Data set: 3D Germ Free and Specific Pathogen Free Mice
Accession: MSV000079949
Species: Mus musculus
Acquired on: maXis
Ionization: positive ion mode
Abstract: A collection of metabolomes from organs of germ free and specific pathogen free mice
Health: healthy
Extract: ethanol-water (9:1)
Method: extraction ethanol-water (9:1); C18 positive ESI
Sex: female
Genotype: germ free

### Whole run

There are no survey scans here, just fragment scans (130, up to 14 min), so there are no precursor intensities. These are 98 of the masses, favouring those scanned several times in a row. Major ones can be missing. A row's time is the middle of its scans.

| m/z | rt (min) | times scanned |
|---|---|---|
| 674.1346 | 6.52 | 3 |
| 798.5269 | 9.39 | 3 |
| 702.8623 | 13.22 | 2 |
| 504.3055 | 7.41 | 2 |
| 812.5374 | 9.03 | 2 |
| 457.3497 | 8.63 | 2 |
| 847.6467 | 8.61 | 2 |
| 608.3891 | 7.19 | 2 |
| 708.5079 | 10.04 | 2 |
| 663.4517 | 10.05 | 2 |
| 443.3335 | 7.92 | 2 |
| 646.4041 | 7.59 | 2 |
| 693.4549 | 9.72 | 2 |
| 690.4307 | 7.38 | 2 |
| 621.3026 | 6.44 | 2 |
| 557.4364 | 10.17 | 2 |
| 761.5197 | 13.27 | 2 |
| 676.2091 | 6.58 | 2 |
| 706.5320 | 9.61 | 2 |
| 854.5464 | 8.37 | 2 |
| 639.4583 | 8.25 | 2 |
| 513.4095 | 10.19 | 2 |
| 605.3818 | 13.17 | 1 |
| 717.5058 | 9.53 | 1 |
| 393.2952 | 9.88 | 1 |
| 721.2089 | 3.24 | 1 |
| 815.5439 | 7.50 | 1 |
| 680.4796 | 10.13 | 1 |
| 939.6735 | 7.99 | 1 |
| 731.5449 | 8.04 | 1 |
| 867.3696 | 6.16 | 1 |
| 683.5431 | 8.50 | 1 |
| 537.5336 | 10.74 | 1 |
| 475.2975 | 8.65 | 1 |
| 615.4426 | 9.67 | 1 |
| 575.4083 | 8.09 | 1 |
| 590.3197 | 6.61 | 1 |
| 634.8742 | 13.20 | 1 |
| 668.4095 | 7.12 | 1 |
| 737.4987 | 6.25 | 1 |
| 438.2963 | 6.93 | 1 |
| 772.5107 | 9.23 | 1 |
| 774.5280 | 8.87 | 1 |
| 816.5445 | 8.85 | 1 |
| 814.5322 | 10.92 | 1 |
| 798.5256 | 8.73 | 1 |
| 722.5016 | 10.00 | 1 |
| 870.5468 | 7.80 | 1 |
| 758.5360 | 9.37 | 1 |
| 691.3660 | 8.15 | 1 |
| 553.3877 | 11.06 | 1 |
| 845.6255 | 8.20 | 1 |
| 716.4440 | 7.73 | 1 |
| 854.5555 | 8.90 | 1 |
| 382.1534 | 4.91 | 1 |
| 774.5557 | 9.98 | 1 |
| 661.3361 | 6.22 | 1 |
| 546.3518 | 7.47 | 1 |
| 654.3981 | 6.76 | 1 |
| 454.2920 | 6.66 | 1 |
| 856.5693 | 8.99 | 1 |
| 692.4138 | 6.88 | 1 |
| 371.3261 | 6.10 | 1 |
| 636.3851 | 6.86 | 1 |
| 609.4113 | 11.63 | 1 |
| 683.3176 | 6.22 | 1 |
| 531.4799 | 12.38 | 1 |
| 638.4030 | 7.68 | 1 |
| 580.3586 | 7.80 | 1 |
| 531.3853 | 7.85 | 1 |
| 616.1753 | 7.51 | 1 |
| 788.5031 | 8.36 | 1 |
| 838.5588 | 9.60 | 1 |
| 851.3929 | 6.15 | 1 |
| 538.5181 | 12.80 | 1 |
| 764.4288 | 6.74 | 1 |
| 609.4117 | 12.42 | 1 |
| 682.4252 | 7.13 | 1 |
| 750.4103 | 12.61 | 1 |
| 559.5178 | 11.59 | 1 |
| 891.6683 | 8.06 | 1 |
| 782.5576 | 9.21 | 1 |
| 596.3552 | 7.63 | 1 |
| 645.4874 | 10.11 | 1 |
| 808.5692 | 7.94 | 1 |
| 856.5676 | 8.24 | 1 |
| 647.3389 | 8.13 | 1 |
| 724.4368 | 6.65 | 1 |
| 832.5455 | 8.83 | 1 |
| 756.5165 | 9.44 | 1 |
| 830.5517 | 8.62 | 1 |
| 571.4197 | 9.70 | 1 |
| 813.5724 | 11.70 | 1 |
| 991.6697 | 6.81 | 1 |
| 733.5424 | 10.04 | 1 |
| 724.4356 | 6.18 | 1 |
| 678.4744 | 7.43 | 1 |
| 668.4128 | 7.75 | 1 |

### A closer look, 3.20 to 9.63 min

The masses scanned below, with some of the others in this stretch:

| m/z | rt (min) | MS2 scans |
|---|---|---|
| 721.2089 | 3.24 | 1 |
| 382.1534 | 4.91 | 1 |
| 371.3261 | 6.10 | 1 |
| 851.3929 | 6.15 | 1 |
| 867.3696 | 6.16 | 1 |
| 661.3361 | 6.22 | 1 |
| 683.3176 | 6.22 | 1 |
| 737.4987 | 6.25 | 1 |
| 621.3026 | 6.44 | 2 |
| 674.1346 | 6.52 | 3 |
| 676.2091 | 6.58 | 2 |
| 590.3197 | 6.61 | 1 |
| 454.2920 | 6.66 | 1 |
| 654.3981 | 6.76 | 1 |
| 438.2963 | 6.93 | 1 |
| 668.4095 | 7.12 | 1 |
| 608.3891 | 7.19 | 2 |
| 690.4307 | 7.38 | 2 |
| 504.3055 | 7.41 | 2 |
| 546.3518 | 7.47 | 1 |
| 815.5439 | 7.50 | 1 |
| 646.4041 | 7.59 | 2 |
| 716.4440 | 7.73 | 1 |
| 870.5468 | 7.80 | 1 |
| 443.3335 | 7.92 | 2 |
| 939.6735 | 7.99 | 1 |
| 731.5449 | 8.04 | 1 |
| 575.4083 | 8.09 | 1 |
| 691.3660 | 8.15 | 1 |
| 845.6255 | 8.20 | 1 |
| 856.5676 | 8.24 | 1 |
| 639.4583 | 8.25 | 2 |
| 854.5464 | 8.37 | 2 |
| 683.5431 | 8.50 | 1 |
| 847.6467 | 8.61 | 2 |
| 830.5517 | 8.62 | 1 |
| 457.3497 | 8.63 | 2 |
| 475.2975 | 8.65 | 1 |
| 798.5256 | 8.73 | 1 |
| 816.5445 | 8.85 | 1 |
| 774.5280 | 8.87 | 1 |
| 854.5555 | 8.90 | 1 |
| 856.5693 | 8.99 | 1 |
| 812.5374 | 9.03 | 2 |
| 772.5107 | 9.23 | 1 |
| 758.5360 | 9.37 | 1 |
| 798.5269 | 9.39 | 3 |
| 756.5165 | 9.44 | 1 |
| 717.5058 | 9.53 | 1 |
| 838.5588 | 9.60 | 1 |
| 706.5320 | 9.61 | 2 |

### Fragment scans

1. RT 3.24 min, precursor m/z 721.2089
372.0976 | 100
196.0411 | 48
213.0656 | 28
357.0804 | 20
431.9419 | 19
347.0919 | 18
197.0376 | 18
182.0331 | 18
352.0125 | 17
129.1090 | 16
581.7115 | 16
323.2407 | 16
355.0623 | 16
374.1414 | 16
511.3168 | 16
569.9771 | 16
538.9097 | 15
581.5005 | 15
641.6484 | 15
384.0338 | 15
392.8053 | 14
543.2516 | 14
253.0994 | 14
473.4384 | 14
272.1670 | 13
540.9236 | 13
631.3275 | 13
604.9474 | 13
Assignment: Best ion formula, uncertain: C32H38N6NaO8S2+. This scan alone may not settle the call. (p = 0.72)

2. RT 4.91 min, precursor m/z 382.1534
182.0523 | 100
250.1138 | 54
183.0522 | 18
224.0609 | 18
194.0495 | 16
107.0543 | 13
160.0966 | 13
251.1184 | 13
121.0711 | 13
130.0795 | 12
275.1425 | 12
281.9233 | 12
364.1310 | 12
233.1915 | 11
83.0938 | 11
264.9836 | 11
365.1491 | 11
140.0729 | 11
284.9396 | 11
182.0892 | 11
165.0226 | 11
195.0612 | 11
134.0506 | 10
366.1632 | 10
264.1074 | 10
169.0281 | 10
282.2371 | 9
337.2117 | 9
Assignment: Best ion formula, uncertain: C16H24N5O4S+.

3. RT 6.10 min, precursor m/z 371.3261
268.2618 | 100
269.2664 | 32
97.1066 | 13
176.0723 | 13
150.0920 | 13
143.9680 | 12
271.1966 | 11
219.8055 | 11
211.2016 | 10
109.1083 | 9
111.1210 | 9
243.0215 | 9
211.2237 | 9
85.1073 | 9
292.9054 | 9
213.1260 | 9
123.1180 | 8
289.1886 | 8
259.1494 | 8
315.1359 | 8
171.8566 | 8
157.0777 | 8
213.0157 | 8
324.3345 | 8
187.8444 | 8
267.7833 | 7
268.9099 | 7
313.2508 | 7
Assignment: Composition C21H43N2O3+; not identified further. This scan alone may not settle the call.

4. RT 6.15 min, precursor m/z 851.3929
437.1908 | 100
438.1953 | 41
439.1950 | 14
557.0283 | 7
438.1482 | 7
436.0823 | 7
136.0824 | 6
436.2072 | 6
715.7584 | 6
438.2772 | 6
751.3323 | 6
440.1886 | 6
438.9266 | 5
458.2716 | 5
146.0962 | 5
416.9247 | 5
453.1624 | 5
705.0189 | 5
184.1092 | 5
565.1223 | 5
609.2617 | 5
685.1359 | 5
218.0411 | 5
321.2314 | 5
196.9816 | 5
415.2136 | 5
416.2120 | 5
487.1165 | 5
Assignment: Best ion formula, uncertain: C48H60NaO12+. This scan alone may not settle the call. (p = 0.71).
Peaks: 487.1165 C29H20NaO6+ | 415.2136 C24H31O6+

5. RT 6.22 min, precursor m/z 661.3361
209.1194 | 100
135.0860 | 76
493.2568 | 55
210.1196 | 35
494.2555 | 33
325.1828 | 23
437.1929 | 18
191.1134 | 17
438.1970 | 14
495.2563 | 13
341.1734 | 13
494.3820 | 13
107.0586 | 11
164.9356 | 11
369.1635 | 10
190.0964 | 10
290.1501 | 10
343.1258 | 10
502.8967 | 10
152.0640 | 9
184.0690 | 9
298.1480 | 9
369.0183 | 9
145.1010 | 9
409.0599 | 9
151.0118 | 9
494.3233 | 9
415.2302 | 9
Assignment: Best ion formula, uncertain: C39H49O9+. This scan alone may not settle the call.

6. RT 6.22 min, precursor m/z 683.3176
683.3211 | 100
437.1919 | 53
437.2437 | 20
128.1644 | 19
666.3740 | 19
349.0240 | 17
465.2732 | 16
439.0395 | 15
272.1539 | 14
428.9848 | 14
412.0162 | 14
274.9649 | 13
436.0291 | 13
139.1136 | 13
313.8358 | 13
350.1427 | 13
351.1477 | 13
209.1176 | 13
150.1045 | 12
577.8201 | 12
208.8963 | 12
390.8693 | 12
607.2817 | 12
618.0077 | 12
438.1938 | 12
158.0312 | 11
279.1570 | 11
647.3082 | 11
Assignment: Best ion formula, uncertain: C39H48NaO9+. This ion alone may not settle the call.

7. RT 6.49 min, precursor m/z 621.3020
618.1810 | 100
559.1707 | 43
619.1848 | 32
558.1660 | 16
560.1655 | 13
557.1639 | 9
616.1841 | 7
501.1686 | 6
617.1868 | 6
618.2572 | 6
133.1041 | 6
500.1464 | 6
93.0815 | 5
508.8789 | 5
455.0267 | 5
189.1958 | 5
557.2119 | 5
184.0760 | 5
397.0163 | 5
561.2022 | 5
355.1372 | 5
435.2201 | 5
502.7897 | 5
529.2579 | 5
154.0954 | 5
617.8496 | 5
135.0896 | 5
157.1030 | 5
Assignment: Best ion formula, uncertain: C34H46NaO9+. This scan alone may not settle the call. Some main peaks are unassigned, so the spectrum may be mixed.

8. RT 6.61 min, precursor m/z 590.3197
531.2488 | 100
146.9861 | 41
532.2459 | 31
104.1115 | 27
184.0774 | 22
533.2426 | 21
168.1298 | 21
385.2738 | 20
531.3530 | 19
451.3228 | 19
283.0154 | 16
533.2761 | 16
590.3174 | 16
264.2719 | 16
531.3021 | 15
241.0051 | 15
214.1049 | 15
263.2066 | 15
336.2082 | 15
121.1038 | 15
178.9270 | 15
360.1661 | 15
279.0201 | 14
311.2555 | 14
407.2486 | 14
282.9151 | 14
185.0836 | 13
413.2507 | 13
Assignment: Tentatively the lipid LPC 22:6 (C30H50NO7P, [M+Na]+).

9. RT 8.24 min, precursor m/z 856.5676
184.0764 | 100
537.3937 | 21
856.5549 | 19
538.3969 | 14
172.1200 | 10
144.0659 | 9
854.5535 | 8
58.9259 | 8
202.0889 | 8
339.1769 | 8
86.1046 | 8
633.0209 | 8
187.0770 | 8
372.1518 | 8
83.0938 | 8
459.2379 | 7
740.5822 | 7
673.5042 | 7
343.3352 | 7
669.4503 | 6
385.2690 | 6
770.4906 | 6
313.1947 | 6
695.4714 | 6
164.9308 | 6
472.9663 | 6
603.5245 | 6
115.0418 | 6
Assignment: Best ion formula, uncertain: C46H83NO11P+. (p = 0.75).
Peaks: 669.4503 C37H66O8P+ | 385.2690 C18H42O6P+ | 343.3352 C25H43+ | 313.1947 C24H25+ | 144.0659 C6H10NO3+

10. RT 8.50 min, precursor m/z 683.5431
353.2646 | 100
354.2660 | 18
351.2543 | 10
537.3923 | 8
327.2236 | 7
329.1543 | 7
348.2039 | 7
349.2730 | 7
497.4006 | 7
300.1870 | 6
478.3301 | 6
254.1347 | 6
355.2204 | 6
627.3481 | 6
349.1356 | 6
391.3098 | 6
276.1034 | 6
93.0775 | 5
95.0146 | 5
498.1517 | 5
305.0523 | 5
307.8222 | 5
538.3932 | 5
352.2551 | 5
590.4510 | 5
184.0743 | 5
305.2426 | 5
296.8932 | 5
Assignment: Composition C38H76NaO8+; not identified further. This scan alone may not settle the call. (p = 0.94).
Peaks: 353.2646 C19H38NaO4+ | 351.2543 C21H35O4+

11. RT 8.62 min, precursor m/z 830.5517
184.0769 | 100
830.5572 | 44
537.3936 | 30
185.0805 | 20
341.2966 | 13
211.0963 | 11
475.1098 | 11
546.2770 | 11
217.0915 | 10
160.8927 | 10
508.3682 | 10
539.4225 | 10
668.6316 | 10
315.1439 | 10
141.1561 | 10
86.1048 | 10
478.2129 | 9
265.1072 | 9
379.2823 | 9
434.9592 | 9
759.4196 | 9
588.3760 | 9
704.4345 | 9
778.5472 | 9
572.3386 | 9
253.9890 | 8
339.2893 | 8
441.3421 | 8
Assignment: Best ion formula, uncertain: C44H81NO11P+.

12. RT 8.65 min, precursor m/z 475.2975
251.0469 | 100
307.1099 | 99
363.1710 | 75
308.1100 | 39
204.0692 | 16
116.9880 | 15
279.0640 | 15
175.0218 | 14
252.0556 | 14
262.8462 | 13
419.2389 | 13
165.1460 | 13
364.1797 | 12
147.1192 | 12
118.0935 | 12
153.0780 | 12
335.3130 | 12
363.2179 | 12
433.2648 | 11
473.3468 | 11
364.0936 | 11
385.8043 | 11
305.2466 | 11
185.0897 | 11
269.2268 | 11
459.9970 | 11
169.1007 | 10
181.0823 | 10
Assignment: Best ion formula, uncertain: C28H44O4P+. (p = 0.80). Likely class: Organic phosphoric acids and derivatives.
Peaks: 364.1797 C20H29O4P+• | 363.1710 C20H28O4P+ | 307.1099 C16H20O4P+ | 269.2268 C20H29+ | 251.0469 C12H12O4P+ | 169.1007 C13H13+
Candidates for C28H43O4P [M+H]+, with the chance of each: 0.19 CC(C)(C)CC(C)(C)c1ccc(OP(=O)(O)Oc2ccc(C(C)(C)CC(C)(C)C)cc2)cc1 | 0.12 bis(2,4-ditert-butylphenyl) hydrogen phosphate, CC(C)(C)c1ccc(OP(=O)(O)Oc2ccc(C(C)(C)C)cc2C(C)(C)C)c(C(C)(C)C)c1 | 0.04 bis(4-tert-butylphenyl) 2-ethylhexyl phosphate, CCCCC(CC)COP(=O)(Oc1ccc(C(C)(C)C)cc1)Oc1ccc(C(C)(C)C)cc1 | 0.65 something else

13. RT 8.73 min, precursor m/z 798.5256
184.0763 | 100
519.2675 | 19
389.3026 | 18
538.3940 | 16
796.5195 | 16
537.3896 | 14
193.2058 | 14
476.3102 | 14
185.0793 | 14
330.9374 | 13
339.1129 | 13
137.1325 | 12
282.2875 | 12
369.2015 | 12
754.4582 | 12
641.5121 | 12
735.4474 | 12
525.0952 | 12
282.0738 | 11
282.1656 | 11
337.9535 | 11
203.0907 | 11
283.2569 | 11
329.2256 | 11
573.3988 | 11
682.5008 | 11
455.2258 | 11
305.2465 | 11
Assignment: Best ion formula, uncertain: C43H77NO10P+. (p = 0.59). Likely class: Glycerophospholipids.
Peaks: 537.3896 C28H58O7P+ | 389.3026 C25H41O3+ | 369.2015 C16H34O7P+ | 339.1129 C20H20O3P+ | 305.2465 C20H33O2+ | 282.0738 C9H17NO7P+ | 203.0907 C9H15O5+ | 137.1325 C10H17+

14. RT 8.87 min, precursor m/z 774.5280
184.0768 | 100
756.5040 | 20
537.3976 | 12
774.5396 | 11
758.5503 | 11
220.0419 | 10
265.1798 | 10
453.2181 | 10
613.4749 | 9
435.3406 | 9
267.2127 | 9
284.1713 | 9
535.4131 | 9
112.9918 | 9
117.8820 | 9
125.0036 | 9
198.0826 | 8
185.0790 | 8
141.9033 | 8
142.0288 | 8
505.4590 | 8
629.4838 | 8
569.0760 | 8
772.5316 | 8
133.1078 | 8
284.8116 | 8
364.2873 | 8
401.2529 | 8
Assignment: Best ion formula, uncertain: C41H77NO10P+.

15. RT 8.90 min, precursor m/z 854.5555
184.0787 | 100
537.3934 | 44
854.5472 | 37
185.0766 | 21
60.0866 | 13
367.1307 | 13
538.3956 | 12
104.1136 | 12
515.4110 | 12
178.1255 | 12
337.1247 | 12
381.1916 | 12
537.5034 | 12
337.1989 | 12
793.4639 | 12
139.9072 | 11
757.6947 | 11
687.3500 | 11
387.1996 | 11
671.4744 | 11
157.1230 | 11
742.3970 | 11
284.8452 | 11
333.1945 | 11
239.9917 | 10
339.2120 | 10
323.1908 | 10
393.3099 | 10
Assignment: Best ion formula, uncertain: C46H81NO11P+.

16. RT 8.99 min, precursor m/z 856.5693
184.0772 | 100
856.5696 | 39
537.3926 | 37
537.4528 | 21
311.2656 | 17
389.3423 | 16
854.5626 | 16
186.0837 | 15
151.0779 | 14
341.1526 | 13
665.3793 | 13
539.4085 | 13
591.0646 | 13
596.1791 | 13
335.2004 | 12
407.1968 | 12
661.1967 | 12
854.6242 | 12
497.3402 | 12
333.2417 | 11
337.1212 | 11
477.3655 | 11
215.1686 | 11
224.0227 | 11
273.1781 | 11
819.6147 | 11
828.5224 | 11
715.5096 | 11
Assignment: Best ion formula, uncertain: C46H83NO11P+.

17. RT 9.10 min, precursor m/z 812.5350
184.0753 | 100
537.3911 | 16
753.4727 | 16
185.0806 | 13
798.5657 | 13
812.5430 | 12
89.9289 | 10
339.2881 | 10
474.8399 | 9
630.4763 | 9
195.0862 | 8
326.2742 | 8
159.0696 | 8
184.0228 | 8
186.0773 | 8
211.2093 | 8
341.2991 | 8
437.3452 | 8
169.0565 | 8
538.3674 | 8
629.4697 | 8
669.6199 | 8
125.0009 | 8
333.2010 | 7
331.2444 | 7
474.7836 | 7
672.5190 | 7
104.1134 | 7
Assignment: Best ion formula, uncertain: C42H80NNaO10P+. This scan alone may not settle the call. (p = 0.69).
Peaks: 812.5430 C42H80NNaO10P+ precursor | 538.3674 C30H53NO5P+ | 537.3911 C28H58O7P+ | 437.3452 C23H49O7+ | 195.0862 C7H15O6+ | 184.0228 C5H7NNaO5+

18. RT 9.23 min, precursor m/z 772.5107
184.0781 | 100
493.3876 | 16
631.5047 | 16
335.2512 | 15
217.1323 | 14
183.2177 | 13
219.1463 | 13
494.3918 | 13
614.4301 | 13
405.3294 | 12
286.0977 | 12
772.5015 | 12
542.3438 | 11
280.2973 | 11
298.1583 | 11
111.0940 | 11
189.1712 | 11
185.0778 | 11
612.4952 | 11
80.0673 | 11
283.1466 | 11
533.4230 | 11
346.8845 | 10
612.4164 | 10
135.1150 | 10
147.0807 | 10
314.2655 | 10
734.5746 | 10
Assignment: Best ion formula, uncertain: C41H75NO10P+.

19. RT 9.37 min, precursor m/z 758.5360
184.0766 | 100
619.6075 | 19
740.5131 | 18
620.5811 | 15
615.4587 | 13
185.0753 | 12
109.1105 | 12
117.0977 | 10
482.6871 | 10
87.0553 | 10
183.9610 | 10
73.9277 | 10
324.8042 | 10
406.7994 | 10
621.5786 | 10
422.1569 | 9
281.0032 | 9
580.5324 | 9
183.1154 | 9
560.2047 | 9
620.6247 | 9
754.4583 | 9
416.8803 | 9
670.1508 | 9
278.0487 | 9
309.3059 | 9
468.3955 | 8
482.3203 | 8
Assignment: Best ion formula, uncertain: C41H77NO9P+.
Peaks: 621.5786 C40H77O4+ | 580.5324 C36H70NO4+ | 422.1569 C17H29NO9P+ | 183.1154 C7H20O3P+

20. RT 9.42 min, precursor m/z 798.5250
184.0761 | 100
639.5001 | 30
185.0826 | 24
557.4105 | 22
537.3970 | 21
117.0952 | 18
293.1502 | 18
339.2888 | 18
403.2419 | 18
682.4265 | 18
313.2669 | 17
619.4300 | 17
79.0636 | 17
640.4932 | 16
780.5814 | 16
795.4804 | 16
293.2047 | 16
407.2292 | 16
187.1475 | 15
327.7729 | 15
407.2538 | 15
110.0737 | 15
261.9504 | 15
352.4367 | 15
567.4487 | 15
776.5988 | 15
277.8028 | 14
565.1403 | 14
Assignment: Best ion formula, uncertain: C43H77NO10P+. (p = 0.57).
Peaks: 682.4265 C40H61NO6P+ | 639.5001 C41H67O5+ | 557.4105 C35H58O3P+ | 407.2538 C20H40O6P+ | 339.2888 C21H39O3+ | 293.1502 C13H26O5P+ | 187.1475 C14H19+ | 185.0826 C12H11NO+•

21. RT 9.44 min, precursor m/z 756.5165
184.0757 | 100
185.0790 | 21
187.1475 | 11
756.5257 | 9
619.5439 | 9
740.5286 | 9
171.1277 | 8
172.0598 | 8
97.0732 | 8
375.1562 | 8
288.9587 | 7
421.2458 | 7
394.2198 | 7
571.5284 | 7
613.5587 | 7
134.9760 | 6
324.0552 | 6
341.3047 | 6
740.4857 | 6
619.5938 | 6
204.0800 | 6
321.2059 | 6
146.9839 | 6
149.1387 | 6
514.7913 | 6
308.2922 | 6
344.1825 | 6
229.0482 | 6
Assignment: Best ion formula, uncertain: C41H75NO9P+. (p = 0.74). Likely class: Glycerophospholipids.
Peaks: 756.5257 C41H75NO9P+ precursor | 740.4857 C40H71NO9P+ (loss of CH4) | 571.5284 C35H71O5+ | 375.1562 C17H28O7P+ | 344.1825 C13H31NO7P+ | 341.3047 C21H41O3+ | 321.2059 C19H29O4+ | 204.0800 C15H10N+ | 187.1475 C14H19+ | 172.0598 C7H10NO4+ | 146.9839 C4H4O4P+

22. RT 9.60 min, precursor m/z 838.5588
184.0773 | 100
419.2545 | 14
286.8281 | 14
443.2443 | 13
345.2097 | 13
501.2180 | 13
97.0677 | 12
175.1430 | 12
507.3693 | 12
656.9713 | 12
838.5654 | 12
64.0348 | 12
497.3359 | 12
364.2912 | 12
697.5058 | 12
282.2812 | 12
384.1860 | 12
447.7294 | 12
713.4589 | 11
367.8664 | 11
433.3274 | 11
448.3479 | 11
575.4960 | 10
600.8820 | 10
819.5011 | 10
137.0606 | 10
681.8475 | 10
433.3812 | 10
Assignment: Best ion formula, uncertain: C46H81NO10P+.

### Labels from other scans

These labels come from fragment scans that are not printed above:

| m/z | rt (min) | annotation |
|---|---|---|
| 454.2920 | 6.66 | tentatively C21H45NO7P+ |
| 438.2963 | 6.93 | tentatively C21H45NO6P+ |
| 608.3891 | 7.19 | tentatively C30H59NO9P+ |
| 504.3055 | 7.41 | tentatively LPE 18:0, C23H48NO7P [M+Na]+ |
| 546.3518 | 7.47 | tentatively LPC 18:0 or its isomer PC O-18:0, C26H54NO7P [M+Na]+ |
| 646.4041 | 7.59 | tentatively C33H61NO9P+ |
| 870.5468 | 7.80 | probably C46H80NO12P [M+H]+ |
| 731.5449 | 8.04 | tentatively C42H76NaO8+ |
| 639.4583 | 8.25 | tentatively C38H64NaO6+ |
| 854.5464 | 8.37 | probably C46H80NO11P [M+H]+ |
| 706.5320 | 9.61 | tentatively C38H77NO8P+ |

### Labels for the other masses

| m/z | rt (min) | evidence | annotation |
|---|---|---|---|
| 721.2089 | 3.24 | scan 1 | tentatively C32H38N6NaO8S2+ |
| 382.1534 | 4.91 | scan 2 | tentatively C16H24N5O4S+ |
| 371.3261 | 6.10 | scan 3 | probably C21H43N2O3+ |
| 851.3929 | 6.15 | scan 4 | tentatively C48H60NaO12+ |
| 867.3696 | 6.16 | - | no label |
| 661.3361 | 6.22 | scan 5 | tentatively C39H49O9+ |
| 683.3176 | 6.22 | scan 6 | tentatively C39H48NaO9+ |
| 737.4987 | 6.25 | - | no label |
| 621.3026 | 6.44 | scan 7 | tentatively C34H46NaO9+ (the spectrum may be mixed) |
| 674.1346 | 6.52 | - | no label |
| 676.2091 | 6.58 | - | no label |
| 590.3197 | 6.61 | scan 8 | tentatively LPC 22:6, C30H50NO7P [M+Na]+ |
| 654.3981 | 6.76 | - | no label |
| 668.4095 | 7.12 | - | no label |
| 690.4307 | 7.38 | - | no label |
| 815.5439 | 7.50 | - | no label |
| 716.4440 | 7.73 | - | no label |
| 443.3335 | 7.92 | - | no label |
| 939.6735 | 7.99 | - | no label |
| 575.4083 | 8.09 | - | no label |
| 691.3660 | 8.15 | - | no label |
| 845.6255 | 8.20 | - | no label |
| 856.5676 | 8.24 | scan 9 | tentatively C46H83NO11P+ |
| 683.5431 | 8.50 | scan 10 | probably C38H76NaO8+ |
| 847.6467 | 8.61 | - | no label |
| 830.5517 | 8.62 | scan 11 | tentatively C44H81NO11P+ |
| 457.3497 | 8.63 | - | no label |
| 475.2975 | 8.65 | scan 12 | tentatively C28H44O4P+ |
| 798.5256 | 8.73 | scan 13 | tentatively C43H77NO10P+ |
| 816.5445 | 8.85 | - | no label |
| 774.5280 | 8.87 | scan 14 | tentatively C41H77NO10P+ |
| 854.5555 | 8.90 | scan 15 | tentatively C46H81NO11P+ |
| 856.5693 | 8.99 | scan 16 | tentatively C46H83NO11P+ |
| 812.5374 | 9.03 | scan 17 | tentatively C42H80NNaO10P+ |
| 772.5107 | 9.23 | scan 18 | tentatively C41H75NO10P+ |
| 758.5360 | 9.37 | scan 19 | tentatively C41H77NO9P+ |
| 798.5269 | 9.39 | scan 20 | tentatively C43H77NO10P+ |
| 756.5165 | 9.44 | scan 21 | tentatively C41H75NO9P+ |
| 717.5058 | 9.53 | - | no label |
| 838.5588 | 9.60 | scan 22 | tentatively C46H81NO10P+ |